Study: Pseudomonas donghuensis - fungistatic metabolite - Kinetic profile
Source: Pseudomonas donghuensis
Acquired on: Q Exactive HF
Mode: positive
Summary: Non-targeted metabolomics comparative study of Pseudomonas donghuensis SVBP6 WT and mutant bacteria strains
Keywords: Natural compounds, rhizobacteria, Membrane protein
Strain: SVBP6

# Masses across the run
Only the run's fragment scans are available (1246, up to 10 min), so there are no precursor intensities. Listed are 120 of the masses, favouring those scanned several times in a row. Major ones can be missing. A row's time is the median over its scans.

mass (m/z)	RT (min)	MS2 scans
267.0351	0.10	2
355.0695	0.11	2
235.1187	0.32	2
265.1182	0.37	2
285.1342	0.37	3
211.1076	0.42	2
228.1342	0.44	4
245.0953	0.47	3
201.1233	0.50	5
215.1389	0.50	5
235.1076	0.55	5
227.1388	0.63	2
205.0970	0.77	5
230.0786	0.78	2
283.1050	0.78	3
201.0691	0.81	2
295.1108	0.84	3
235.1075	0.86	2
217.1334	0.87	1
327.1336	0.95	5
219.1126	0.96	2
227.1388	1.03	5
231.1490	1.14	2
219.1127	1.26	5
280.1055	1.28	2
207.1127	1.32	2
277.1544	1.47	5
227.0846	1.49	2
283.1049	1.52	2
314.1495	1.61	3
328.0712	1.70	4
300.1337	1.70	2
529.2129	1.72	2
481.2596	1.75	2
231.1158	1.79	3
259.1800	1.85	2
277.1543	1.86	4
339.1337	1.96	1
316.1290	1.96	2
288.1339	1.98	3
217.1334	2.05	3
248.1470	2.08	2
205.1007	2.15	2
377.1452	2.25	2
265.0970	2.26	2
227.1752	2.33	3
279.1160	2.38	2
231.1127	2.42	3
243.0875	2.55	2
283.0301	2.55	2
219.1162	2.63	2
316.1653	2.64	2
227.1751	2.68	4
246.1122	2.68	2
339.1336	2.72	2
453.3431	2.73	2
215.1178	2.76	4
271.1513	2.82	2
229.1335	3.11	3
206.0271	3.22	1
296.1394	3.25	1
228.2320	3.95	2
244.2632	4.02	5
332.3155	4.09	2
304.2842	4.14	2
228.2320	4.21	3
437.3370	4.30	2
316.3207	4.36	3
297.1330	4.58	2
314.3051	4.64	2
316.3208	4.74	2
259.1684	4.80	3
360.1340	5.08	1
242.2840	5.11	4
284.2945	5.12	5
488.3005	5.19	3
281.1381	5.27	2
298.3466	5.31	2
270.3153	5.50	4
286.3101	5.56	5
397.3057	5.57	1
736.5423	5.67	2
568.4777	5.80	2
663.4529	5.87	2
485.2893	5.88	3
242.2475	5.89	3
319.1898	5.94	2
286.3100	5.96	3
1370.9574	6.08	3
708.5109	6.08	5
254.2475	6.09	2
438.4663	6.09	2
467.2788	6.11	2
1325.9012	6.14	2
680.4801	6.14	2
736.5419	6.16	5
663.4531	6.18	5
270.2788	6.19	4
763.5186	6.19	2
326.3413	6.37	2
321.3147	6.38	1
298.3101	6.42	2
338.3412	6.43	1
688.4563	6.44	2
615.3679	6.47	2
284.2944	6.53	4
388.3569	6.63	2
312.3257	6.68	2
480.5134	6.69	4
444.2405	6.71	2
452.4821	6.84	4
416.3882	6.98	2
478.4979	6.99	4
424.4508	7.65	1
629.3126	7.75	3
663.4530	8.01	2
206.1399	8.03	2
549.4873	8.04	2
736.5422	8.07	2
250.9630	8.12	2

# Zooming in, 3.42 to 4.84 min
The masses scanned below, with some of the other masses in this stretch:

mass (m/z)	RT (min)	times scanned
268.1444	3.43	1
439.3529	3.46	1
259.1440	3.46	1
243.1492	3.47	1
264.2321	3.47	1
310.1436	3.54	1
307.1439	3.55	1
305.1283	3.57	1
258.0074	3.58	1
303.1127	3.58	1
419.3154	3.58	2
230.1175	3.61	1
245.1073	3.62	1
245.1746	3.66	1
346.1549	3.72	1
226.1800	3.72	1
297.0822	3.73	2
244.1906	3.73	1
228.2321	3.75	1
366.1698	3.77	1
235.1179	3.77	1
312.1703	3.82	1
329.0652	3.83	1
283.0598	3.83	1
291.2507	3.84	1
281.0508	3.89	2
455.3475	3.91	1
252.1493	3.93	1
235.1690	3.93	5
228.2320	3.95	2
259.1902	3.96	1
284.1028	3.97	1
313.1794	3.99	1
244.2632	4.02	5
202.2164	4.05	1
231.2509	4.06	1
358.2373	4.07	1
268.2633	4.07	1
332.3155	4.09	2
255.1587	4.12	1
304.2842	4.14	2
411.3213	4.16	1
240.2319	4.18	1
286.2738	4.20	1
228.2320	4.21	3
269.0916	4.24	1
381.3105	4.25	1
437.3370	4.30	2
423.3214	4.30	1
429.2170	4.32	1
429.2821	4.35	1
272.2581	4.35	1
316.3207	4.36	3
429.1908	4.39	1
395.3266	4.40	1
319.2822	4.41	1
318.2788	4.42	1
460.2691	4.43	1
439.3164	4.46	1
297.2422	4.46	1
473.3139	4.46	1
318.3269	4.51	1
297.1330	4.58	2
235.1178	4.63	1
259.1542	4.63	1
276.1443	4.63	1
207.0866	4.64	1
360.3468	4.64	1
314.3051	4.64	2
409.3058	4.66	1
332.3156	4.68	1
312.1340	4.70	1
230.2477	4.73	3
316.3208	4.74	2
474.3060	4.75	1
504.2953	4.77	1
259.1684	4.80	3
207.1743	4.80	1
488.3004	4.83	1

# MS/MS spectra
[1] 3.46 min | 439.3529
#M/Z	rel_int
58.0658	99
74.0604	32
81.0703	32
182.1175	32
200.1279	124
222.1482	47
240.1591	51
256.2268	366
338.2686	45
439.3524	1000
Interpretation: [M+H]+ of C25H46N2O4; best candidate, uncertain: CC1(C)CC2(CC(C)(C)N1)OC1(CCCCCCCCCCC1)N(CC(O)CO)C2=O. (p = 0.62). Class: Azaspirodecane derivatives.
Candidates for C25H46N2O4 [M+H]+, with the chance of each:
CC1(C)CC2(CC(C)(C)N1)OC1(CCCCCCCCCCC1)N(CC(O)CO)C2=O: 0.62
not listed: 0.38
Peaks:
439.3524: C25H47N2O4+ precursor
338.2686: C20H36NO3+
256.2268: C15H30NO2+
240.1591: C13H22NO3+
222.1482: C13H20NO2+
200.1279: C10H18NO3+
182.1175: C10H16NO2+
81.0703: C6H9+
74.0604: C3H8NO+
58.0658: C3H8N+

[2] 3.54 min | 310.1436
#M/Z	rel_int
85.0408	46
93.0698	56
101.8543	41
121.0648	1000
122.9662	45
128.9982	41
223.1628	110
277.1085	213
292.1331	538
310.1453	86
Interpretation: Ion C19H20NO3+, likely [M+H]+ of C19H19NO3; structure open. (p = 0.82).
Peaks:
310.1453: C19H20NO3+ precursor
292.1331: C19H18NO2+ (loss of H2O)
121.0648: C8H9O+
93.0698: C7H9+

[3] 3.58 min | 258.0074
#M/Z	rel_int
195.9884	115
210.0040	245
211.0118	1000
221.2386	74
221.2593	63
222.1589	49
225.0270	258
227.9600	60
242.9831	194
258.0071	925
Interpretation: Likely metal adduct ion. (p = 0.65)

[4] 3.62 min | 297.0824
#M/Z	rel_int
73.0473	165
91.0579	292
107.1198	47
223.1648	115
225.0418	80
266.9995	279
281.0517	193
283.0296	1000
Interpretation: Likely iron adduct ion: FeC10H25O4S+. (p = 0.68)

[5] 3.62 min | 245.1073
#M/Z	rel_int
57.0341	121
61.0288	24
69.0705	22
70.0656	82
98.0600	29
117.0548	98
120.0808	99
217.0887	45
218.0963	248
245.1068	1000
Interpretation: The ion is C17H13N2+. This scan alone may not settle the call.

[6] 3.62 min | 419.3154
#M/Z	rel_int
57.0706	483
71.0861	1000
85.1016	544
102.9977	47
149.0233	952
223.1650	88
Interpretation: Ion C26H43O4+, likely [M+H]+ of C26H42O4; structure open. (p = 0.98). Class: Benzene and substituted derivatives.
Peaks:
149.0233: C8H5O3+
85.1016: C6H13+
71.0861: C5H11+
57.0706: C4H9+

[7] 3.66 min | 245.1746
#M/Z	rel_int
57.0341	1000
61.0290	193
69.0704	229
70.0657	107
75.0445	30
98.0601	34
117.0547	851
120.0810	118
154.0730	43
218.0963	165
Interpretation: Fragments with one fitting formula: 120.0810 C8H10N+, 117.0547 C5H9O3+.

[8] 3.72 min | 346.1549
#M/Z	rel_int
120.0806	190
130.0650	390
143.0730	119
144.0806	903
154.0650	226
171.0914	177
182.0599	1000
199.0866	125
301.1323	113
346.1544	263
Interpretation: Tentatively O=C1NC(Cc2ccccc2)C(=O)N2Cc3[nH]c4ccccc4c3CC12 or a related isomer (C21H19N3O2, [M+H]+). (p = 0.62).
Peaks:
346.1544: C21H20N3O2+ precursor
199.0866: C12H11N2O+
182.0599: C12H8NO+
171.0914: C11H11N2+
154.0650: C11H8N+
144.0806: C10H10N+
143.0730: C10H9N+•
130.0650: C9H8N+
120.0806: C8H10N+

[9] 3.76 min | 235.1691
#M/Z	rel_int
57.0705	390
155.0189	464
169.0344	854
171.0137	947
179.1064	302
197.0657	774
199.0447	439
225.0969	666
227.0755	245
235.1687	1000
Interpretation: The ion is C15H23O2+. This scan alone may not settle the call. Much of the strong signal is not assigned to this ion.

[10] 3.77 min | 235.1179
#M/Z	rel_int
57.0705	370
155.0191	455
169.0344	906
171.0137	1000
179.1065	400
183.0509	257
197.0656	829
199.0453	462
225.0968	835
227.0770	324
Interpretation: No confident match or formula.

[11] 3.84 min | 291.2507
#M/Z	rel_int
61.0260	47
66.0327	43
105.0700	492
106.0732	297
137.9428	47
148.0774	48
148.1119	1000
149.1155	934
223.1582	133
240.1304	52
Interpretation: Unknown.

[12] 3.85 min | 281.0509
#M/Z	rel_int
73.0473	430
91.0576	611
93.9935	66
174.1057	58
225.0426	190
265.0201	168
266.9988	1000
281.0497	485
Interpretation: Likely siloxane background ion. (p = 0.95)

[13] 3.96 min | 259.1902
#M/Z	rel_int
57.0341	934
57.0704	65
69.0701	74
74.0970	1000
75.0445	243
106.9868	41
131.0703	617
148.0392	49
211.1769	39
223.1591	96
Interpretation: Ion C14H27O4+, likely [M+H]+ of C14H26O4; structure open. (p = 0.71).
Peaks:
131.0703: C6H11O3+
75.0445: C3H7O2+
69.0701: C5H9+
57.0704: C4H9+
57.0341: C3H5O+

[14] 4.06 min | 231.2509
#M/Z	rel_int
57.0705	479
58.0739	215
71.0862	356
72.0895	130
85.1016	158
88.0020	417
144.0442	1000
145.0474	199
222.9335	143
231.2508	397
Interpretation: The ion is C14H32NO+. The selected precursor is its M+1 isotope peak.

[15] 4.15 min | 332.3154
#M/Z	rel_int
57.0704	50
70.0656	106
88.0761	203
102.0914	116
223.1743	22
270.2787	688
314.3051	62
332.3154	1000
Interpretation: Ion C19H42NO3+, likely [M+H]+ of C19H41NO3; structure open. (p = 0.92). Class: Organonitrogen compounds.
Candidates for C19H41NO3 [M+H]+, with the chance of each:
CCCCCCCCCCCCCN(CCO)CCOCCO (in silico): 0.20
not listed: 0.80
Peaks:
332.3154: C19H42NO3+ precursor
314.3051: C19H40NO2+ (loss of H2O)
270.2787: C17H36NO+ (loss of C2H6O2)
102.0914: C5H12NO+
88.0761: C4H10NO+
70.0656: C4H8N+
57.0704: C4H9+

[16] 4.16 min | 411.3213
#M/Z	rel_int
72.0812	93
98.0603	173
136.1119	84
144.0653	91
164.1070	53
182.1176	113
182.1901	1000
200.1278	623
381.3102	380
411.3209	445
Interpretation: The ion is C23H43N2O4+. (p = 0.97).
Peaks:
411.3209: C23H43N2O4+ precursor
200.1278: C10H18NO3+
182.1901: C12H24N+
182.1176: C10H16NO2+
164.1070: C10H14NO+
144.0653: C6H10NO3+
136.1119: C9H14N+
98.0603: C5H8NO+
72.0812: C4H10N+

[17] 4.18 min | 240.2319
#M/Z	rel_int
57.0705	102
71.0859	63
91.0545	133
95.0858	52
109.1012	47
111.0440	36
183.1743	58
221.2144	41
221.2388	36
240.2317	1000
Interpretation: The ion is C15H30NO+. (p = 0.98).
Candidates for C15H31NO2 [M+H-H2O]+, with the chance of each:
Lauric isopropanolamide, CCCCCCCCCCCC(=O)NCC(C)O: 0.19
N-(3-hydroxypropyl)dodecanamide, CCCCCCCCCCCC(=O)NCCCO: 0.07
not listed: 0.74
Peaks:
240.2317: C15H30NO+ precursor
183.1743: C12H23O+ (loss of C3H7N)
109.1012: C8H13+
95.0858: C7H11+
91.0545: C7H7+
71.0859: C5H11+
57.0705: C4H9+

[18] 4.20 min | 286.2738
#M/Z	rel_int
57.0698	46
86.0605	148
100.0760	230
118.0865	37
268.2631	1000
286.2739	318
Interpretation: Ion C17H36NO2+, likely [M+H]+ of C17H35NO2; structure open. (p = 0.90).
Peaks:
286.2739: C17H36NO2+ precursor
268.2631: C17H34NO+ (loss of H2O)
100.0760: C5H10NO+
86.0605: C4H8NO+
57.0698: C4H9+

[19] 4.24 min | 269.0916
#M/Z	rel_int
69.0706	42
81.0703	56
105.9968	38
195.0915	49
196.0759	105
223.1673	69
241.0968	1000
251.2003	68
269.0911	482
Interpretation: Ion C15H13N2O3+, likely [M+H]+ of C15H12N2O3; structure open. (p = 0.94).
Candidates for C15H12N2O3 [M+H]+, with the chance of each:
CCC(=O)c1nc(C(=O)O)cc2c1[nH]c1ccccc12 (in silico): 0.14
1-acetyl-4-methyl-9H-pyrido[3,4-b]indole-3-carboxylic acid, CC(=O)c1nc(C(=O)O)c(C)c2c1[nH]c1ccccc12: 0.11
CC(=O)c1nc(C(=O)O)cc2c3ccccc3n(C)c12 (in silico): 0.05
not listed: 0.70
Peaks:
269.0911: C15H13N2O3+ precursor
241.0968: C14H13N2O2+ (loss of CO)
196.0759: C13H10NO+ (loss of C2H3NO2)
195.0915: C13H11N2+ (loss of C2H2O3)

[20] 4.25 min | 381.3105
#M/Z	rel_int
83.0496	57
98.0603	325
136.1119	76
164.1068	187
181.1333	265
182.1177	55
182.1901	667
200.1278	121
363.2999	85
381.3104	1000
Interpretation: Ion C22H41N2O3+, likely [M+H]+ of C22H40N2O3; structure open. (p = 0.87).
Candidates for C22H40N2O3 [M+H]+, with the chance of each:
CC1(C)CC2(CC(C)(C)N1O)OC1(CCCCCCCCCCC1)NC2=O: 0.29
CC1(C)CC2(CC(C)(CO)N1)OC1(CCCCCCCCCCC1)NC2=O (in silico): 0.04
not listed: 0.67
Peaks:
381.3104: C22H41N2O3+ precursor
363.2999: C22H39N2O2+ (loss of H2O)
200.1278: C10H18NO3+
182.1901: C12H24N+
182.1177: C10H16NO2+
181.1333: C10H17N2O+
164.1068: C10H14NO+
136.1119: C9H14N+
98.0603: C5H8NO+
83.0496: C5H7O+

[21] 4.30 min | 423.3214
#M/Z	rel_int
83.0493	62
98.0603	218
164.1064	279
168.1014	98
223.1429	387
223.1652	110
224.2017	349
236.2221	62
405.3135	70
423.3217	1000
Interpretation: The ion is C24H43N2O4+. (p = 0.97).
Peaks:
423.3217: C24H43N2O4+ precursor
224.2017: C14H26NO+
223.1652: C9H23N2O4+
168.1014: C9H14NO2+
164.1064: C10H14NO+
98.0603: C5H8NO+
83.0493: C5H7O+

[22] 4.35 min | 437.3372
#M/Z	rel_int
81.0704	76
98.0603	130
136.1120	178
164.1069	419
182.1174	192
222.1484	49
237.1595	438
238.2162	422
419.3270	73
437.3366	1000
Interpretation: Ion C25H45N2O4+, likely [M+H]+ of C25H44N2O4; structure open. (p = 0.70).
Peaks:
437.3366: C25H45N2O4+ precursor
419.3270: C25H43N2O3+ (loss of H2O)
238.2162: C15H28NO+
237.1595: C13H21N2O2+
222.1484: C13H20NO2+
182.1174: C10H16NO2+
164.1069: C10H14NO+
136.1120: C9H14N+
98.0603: C5H8NO+
81.0704: C6H9+

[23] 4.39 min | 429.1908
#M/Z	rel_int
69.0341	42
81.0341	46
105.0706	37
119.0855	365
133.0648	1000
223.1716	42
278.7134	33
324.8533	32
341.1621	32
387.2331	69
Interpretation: Ion formula probably C24H29O7+. (p = 0.88).
Peaks:
133.0648: C9H9O+
119.0855: C9H11+
81.0341: C5H5O+
69.0341: C4H5O+

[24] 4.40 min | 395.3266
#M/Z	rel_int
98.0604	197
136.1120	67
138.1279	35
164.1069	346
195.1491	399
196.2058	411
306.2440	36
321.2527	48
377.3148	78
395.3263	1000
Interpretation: The ion is C23H43N2O3+. (p = 0.98).
Candidates for C23H42N2O3 [M+H]+, with the chance of each:
CN1C(=O)C2(CC(C)(C)N(O)C(C)(C)C2)OC12CCCCCCCCCCC2 (in silico): 0.12
not listed: 0.88
Peaks:
395.3263: C23H43N2O3+ precursor
196.2058: C13H26N+
195.1491: C11H19N2O+
164.1069: C10H14NO+
138.1279: C9H16N+
136.1120: C9H14N+
98.0604: C5H8NO+

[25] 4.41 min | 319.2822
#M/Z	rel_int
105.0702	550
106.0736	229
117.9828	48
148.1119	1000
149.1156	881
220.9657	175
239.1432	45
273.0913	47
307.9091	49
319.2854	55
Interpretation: The ion is C21H36NO+. The selected precursor is its M+1 isotope peak. (p = 0.96)

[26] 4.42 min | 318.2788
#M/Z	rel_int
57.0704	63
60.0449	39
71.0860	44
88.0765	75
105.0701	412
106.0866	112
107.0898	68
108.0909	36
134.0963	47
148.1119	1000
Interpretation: The ion is C21H36NO+. (p = 0.98).
Peaks:
148.1119: C10H14N+
134.0963: C9H12N+
105.0701: C8H9+
88.0765: C4H10NO+
71.0860: C5H11+
57.0704: C4H9+

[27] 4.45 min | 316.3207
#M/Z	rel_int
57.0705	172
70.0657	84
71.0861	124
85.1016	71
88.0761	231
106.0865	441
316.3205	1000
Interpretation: The ion is C19H42NO2+. (p = 1.00).
Peaks:
316.3205: C19H42NO2+ precursor
85.1016: C6H13+
71.0861: C5H11+
57.0705: C4H9+

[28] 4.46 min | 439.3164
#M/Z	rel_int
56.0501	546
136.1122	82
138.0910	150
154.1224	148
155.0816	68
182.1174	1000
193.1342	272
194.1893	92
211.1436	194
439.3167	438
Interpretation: The ion is C24H43N2O5+. (p = 0.93).
Peaks:
439.3167: C24H43N2O5+ precursor
211.1436: C11H19N2O2+
193.1342: C11H17N2O+
182.1174: C10H16NO2+
155.0816: C7H11N2O2+
154.1224: C9H16NO+
138.0910: C8H12NO+
136.1122: C9H14N+
56.0501: C3H6N+

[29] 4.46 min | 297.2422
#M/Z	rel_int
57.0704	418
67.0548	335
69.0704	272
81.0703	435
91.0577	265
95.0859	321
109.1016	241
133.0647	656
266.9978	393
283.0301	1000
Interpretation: The ion is C18H33O3+. (p = 1.00).
Peaks:
133.0647: C9H9O+
109.1016: C8H13+
95.0859: C7H11+
81.0703: C6H9+
69.0704: C5H9+
67.0548: C5H7+
57.0704: C4H9+

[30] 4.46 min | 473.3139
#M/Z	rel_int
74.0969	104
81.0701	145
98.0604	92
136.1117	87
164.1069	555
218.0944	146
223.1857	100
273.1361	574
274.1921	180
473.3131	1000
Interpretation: Fragments with one fitting formula: 164.1069 C10H14NO+, 136.1117 C9H14N+, 98.0604 C5H8NO+, 81.0701 C6H9+, 74.0969 C4H12N+.

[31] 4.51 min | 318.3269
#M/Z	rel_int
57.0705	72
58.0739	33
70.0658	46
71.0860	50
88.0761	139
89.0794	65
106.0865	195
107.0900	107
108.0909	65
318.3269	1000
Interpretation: Fragments with one fitting formula: 106.0865 C4H12NO2+, 88.0761 C4H10NO+, 71.0860 C5H11+.

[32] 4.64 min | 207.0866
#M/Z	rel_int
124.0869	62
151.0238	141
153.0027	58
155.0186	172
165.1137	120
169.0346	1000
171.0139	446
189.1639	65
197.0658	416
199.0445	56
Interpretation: Mass differences fit C4H8 to 151.0238. Fragments with one fitting formula: 124.0869 C6H10N3+.

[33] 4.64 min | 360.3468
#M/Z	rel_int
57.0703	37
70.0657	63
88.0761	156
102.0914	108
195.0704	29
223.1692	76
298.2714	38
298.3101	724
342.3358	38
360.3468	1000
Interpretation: Ion C21H46NO3+, likely [M+H]+ of C21H45NO3; structure open. (p = 0.96). Class: Organonitrogen compounds.
Candidates for C21H45NO3 [M+H]+, with the chance of each:
CCCCCCCCCCCCCCCN(CCO)CCOCCO (in silico): 0.22
not listed: 0.78
Peaks:
360.3468: C21H46NO3+ precursor
342.3358: C21H44NO2+ (loss of H2O)
298.3101: C19H40NO+ (loss of C2H6O2)
102.0914: C5H12NO+
88.0761: C4H10NO+
70.0657: C4H8N+
57.0703: C4H9+

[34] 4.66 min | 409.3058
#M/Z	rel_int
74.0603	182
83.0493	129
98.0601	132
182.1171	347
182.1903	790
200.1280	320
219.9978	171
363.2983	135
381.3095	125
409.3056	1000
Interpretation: The ion is C23H41N2O4+. (p = 0.93).
Peaks:
409.3056: C23H41N2O4+ precursor
200.1280: C10H18NO3+
182.1903: C12H24N+
182.1171: C10H16NO2+
98.0601: C5H8NO+
83.0493: C5H7O+
74.0603: C3H8NO+

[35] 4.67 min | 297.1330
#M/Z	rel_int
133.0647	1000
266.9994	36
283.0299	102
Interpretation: Ion C15H21O6+, likely [M+H]+ of C15H20O6; structure open. (p = 0.94). Class: Benzene and substituted derivatives.
Peaks:
133.0647: C9H9O+

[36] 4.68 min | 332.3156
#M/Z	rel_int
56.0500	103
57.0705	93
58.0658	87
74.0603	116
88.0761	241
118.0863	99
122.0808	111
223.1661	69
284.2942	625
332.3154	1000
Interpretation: The ion is C19H42NO3+. (p = 0.97). Class: Organonitrogen compounds.
Candidates for C19H42NO3 [M]+, with the chance of each:
CCCCCCCCCCCCCCC[N+](O)(CCO)CCO (in silico): 0.14
not listed: 0.86
Peaks:
332.3154: C19H42NO3+ precursor
284.2942: C18H38NO+ (loss of CH4O2)
122.0808: C4H12NO3+
118.0863: C5H12NO2+
88.0761: C4H10NO+
74.0603: C3H8NO+
58.0658: C3H8N+
57.0705: C4H9+
56.0500: C3H6N+

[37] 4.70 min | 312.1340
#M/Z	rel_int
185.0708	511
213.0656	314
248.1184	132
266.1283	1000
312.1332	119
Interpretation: Ion C17H18N3O3+, likely [M+H]+ of C17H17N3O3; structure open. (p = 1.00).
Candidates for C17H17N3O3 [M+H]+, with the chance of each:
CC(C)C(NC(=O)c1cc2c(cn1)[nH]c1ccccc12)C(=O)O: 0.31
CC(C)C(NC(=O)c1nccc2c1[nH]c1ccccc12)C(=O)O (in silico): 0.09
not listed: 0.60
Peaks:
312.1332: C17H18N3O3+ precursor
266.1283: C16H16N3O+ (loss of CH2O2)
248.1184: C16H14N3+ (loss of CH2O2 + H2O)
213.0656: C12H9N2O2+ (loss of C5H9NO)
185.0708: C11H9N2O+

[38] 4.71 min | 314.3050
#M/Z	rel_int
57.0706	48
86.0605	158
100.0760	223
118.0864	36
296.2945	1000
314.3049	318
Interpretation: Ion C19H40NO2+, likely [M+H]+ of C19H39NO2; structure open. (p = 0.88).
Peaks:
314.3049: C19H40NO2+ precursor
296.2945: C19H38NO+ (loss of H2O)
100.0760: C5H10NO+
86.0605: C4H8NO+
57.0706: C4H9+

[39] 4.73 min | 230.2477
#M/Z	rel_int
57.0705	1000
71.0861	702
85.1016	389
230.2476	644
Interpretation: The ion is C14H32NO+. (p = 1.00).
Peaks:
230.2476: C14H32NO+ precursor
85.1016: C6H13+
71.0861: C5H11+
57.0705: C4H9+

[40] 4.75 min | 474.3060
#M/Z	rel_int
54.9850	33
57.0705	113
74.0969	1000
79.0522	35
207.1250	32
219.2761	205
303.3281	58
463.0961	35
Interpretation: Ranked ion formulas (unconfirmed): C24H44NO8+, score 0.21. Fragments with one fitting formula: 74.0969 C4H12N+.

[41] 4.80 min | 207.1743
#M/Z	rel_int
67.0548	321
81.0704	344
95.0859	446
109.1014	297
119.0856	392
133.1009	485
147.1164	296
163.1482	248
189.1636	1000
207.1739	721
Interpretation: The ion is C14H23O+. (p = 1.00).
Peaks:
207.1739: C14H23O+ precursor
189.1636: C14H21+ (loss of H2O)
163.1482: C12H19+ (loss of C2H4O)
147.1164: C11H15+ (loss of C3H8O)
133.1009: C10H13+ (loss of C4H10O)
119.0856: C9H11+ (loss of C5H12O)
109.1014: C8H13+ (loss of C6H10O)
95.0859: C7H11+
81.0704: C6H9+
67.0548: C5H7+

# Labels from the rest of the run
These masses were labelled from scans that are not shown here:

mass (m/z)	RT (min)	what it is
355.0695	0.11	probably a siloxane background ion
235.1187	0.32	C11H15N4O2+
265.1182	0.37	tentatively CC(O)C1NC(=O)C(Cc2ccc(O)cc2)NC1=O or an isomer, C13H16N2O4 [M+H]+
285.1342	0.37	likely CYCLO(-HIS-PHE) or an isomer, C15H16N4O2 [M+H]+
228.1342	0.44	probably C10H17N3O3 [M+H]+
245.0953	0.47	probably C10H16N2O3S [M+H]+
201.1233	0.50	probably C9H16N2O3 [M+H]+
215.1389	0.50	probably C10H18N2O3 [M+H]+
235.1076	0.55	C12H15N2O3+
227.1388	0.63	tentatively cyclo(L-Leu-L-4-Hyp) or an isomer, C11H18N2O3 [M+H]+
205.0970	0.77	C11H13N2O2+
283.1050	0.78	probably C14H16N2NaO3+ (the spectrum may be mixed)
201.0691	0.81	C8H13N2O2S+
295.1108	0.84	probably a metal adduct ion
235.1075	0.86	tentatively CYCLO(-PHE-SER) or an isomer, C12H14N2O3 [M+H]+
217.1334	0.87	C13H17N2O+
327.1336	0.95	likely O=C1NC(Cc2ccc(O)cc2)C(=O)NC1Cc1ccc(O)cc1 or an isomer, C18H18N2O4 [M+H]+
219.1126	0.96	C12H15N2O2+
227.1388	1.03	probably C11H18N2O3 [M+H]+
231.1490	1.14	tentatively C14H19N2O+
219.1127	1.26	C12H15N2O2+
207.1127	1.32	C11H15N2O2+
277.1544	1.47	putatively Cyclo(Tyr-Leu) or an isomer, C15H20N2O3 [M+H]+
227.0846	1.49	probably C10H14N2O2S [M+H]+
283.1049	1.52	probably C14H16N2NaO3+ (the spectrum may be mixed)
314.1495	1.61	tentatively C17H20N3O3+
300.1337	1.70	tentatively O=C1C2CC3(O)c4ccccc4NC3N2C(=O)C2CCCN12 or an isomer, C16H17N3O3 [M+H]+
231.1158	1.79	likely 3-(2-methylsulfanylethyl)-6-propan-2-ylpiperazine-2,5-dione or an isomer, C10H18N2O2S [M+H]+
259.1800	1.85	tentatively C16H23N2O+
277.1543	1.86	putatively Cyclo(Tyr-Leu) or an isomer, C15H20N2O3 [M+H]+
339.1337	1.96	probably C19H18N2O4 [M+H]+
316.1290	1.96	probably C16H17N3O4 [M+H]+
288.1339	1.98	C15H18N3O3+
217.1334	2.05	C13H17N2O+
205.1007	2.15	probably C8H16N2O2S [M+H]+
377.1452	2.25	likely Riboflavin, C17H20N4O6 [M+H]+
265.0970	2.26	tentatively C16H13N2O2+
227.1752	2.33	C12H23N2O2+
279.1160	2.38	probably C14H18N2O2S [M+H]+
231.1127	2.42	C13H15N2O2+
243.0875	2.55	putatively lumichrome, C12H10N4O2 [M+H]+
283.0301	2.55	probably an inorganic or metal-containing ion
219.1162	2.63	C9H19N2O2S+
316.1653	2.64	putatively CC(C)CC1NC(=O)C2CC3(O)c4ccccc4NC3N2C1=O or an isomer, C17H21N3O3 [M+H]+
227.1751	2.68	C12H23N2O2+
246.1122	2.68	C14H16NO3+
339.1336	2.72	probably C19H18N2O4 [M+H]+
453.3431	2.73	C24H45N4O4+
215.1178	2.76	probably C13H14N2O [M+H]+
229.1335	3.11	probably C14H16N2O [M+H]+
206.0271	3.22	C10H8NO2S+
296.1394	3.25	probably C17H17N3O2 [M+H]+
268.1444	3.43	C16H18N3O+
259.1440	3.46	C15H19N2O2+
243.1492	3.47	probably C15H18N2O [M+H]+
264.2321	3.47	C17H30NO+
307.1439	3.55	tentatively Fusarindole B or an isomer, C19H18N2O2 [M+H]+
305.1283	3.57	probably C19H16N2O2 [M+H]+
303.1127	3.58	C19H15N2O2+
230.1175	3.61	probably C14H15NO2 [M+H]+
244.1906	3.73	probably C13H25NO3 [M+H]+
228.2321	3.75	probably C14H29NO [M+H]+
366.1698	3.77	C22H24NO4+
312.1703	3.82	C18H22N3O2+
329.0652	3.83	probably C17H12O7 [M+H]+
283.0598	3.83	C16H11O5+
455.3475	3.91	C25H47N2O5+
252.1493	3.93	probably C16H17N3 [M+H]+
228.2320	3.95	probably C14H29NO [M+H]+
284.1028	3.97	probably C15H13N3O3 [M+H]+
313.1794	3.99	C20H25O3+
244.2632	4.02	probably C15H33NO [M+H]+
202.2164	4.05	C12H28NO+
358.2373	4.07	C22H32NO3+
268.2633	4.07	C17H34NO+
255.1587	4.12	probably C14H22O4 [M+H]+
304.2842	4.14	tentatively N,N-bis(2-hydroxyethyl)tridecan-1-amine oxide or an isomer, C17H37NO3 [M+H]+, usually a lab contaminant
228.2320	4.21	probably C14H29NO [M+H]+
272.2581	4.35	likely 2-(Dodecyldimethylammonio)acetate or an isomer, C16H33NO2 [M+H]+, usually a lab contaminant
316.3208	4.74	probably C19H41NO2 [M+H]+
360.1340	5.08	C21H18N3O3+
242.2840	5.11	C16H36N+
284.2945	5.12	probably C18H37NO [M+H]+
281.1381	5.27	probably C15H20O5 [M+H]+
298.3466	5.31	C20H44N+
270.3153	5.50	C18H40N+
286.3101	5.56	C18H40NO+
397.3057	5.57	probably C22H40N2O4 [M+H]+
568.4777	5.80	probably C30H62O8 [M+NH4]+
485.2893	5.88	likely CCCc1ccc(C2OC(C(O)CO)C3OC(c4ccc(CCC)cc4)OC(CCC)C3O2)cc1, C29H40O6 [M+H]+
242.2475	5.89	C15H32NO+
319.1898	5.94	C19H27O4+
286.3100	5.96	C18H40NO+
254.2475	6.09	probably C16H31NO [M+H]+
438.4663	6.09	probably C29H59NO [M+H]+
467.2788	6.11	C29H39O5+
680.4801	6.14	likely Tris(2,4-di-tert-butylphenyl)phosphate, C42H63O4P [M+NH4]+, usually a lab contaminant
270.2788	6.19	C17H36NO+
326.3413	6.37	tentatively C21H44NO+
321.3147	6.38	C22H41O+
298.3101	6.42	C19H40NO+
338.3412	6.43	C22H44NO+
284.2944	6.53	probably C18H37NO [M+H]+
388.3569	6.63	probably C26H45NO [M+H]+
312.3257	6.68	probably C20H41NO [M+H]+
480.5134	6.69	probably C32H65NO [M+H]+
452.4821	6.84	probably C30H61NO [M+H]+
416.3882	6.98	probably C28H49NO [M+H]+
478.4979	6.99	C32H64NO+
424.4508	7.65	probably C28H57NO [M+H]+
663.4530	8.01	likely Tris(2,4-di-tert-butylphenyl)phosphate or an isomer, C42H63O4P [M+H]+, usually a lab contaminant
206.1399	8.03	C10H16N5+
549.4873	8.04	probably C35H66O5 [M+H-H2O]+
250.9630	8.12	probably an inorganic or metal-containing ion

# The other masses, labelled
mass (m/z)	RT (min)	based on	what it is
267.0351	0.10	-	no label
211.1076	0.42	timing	probably [M+H-NH3]+ of the molecule that gives 228.1342 (C10H17N3O3)
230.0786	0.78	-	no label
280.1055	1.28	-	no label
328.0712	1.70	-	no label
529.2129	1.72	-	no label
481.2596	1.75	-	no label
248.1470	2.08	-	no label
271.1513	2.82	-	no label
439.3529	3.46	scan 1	tentatively CC1(C)CC2(CC(C)(C)N1)OC1(CCCCCCCCCCC1)N(CC(O)CO)C2=O, C25H46N2O4 [M+H]+, usually a lab contaminant
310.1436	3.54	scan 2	probably C19H19NO3 [M+H]+
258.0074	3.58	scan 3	probably a metal adduct ion
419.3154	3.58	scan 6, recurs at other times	probably C26H42O4 [M+H]+ (perhaps background, or a peak's tail)
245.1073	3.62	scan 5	probably C17H13N2+
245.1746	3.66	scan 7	no label
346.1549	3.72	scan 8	tentatively O=C1NC(Cc2ccccc2)C(=O)N2Cc3[nH]c4ccccc4c3CC12 or an isomer, C21H19N3O2 [M+H]+
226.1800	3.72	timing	probably [M+H-H2O]+ of the molecule that gives 244.1906 (C13H25NO3)
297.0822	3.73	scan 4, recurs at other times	probably an iron adduct ion (perhaps background, or a peak's tail)
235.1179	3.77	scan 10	no label
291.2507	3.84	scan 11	no label
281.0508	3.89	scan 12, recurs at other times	probably a siloxane background ion (perhaps background, or a peak's tail)
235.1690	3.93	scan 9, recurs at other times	probably C15H23O2+ (the spectrum may be mixed) (perhaps background, or a peak's tail)
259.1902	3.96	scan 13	probably C14H26O4 [M+H]+
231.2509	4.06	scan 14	perhaps an isotope peak of C14H32NO+
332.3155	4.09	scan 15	probably C19H41NO3 [M+H]+
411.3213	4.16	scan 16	C23H43N2O4+
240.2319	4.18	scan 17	C15H30NO+
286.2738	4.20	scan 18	probably C17H35NO2 [M+H]+
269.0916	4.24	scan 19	probably C15H12N2O3 [M+H]+
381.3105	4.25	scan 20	probably C22H40N2O3 [M+H]+
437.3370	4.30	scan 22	probably C25H44N2O4 [M+H]+
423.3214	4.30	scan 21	C24H43N2O4+
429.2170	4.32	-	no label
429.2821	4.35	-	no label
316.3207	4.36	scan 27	C19H42NO2+
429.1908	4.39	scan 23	tentatively C24H29O7+
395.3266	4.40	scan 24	C23H43N2O3+
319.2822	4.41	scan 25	perhaps an isotope peak of C21H36NO+
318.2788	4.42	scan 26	C21H36NO+
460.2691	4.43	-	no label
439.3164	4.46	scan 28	C24H43N2O5+
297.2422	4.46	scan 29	C18H33O3+
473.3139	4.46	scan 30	no label
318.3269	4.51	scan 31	no label
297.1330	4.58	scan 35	probably C15H20O6 [M+H]+
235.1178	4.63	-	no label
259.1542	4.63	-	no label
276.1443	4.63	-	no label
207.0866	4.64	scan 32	no label
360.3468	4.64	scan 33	probably C21H45NO3 [M+H]+
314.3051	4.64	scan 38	probably C19H39NO2 [M+H]+
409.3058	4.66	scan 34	C23H41N2O4+
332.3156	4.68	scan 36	C19H42NO3+
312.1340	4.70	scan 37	probably C17H17N3O3 [M+H]+
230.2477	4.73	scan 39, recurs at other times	C14H32NO+ (perhaps background, or a peak's tail)
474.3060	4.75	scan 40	no label
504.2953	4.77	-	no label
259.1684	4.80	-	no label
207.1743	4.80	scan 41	C14H23O+
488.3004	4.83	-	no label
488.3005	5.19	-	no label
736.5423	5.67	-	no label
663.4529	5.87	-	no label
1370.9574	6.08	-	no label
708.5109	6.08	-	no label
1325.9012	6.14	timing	probably [2M+H]+ of the molecule that gives 680.4801 (likely Tris(2,4-di-tert-butylphenyl)phosphate), usually a lab contaminant
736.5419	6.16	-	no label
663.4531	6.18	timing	probably [M+H]+ of the molecule that gives 680.4801 (likely Tris(2,4-di-tert-butylphenyl)phosphate), usually a lab contaminant
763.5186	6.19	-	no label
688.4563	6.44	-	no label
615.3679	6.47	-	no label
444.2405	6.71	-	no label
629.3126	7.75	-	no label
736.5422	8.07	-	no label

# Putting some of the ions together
- At 0.44 min, 2 masses probably come from one molecule, C10H17N3O3: 228.1342 [M+H]+ and 211.1076 [M+H-NH3]+.
- At 3.73 min, 2 masses probably come from one molecule, C13H25NO3: 244.1906 [M+H]+ and 226.1800 [M+H-H2O]+.
- At 6.14 min, 3 masses probably come from one molecule, likely Tris(2,4-di-tert-butylphenyl)phosphate (C42H63O4P), usually a lab contaminant: 680.4801 [M+NH4]+, 663.4531 [M+H]+ and 1325.9012 [2M+H]+.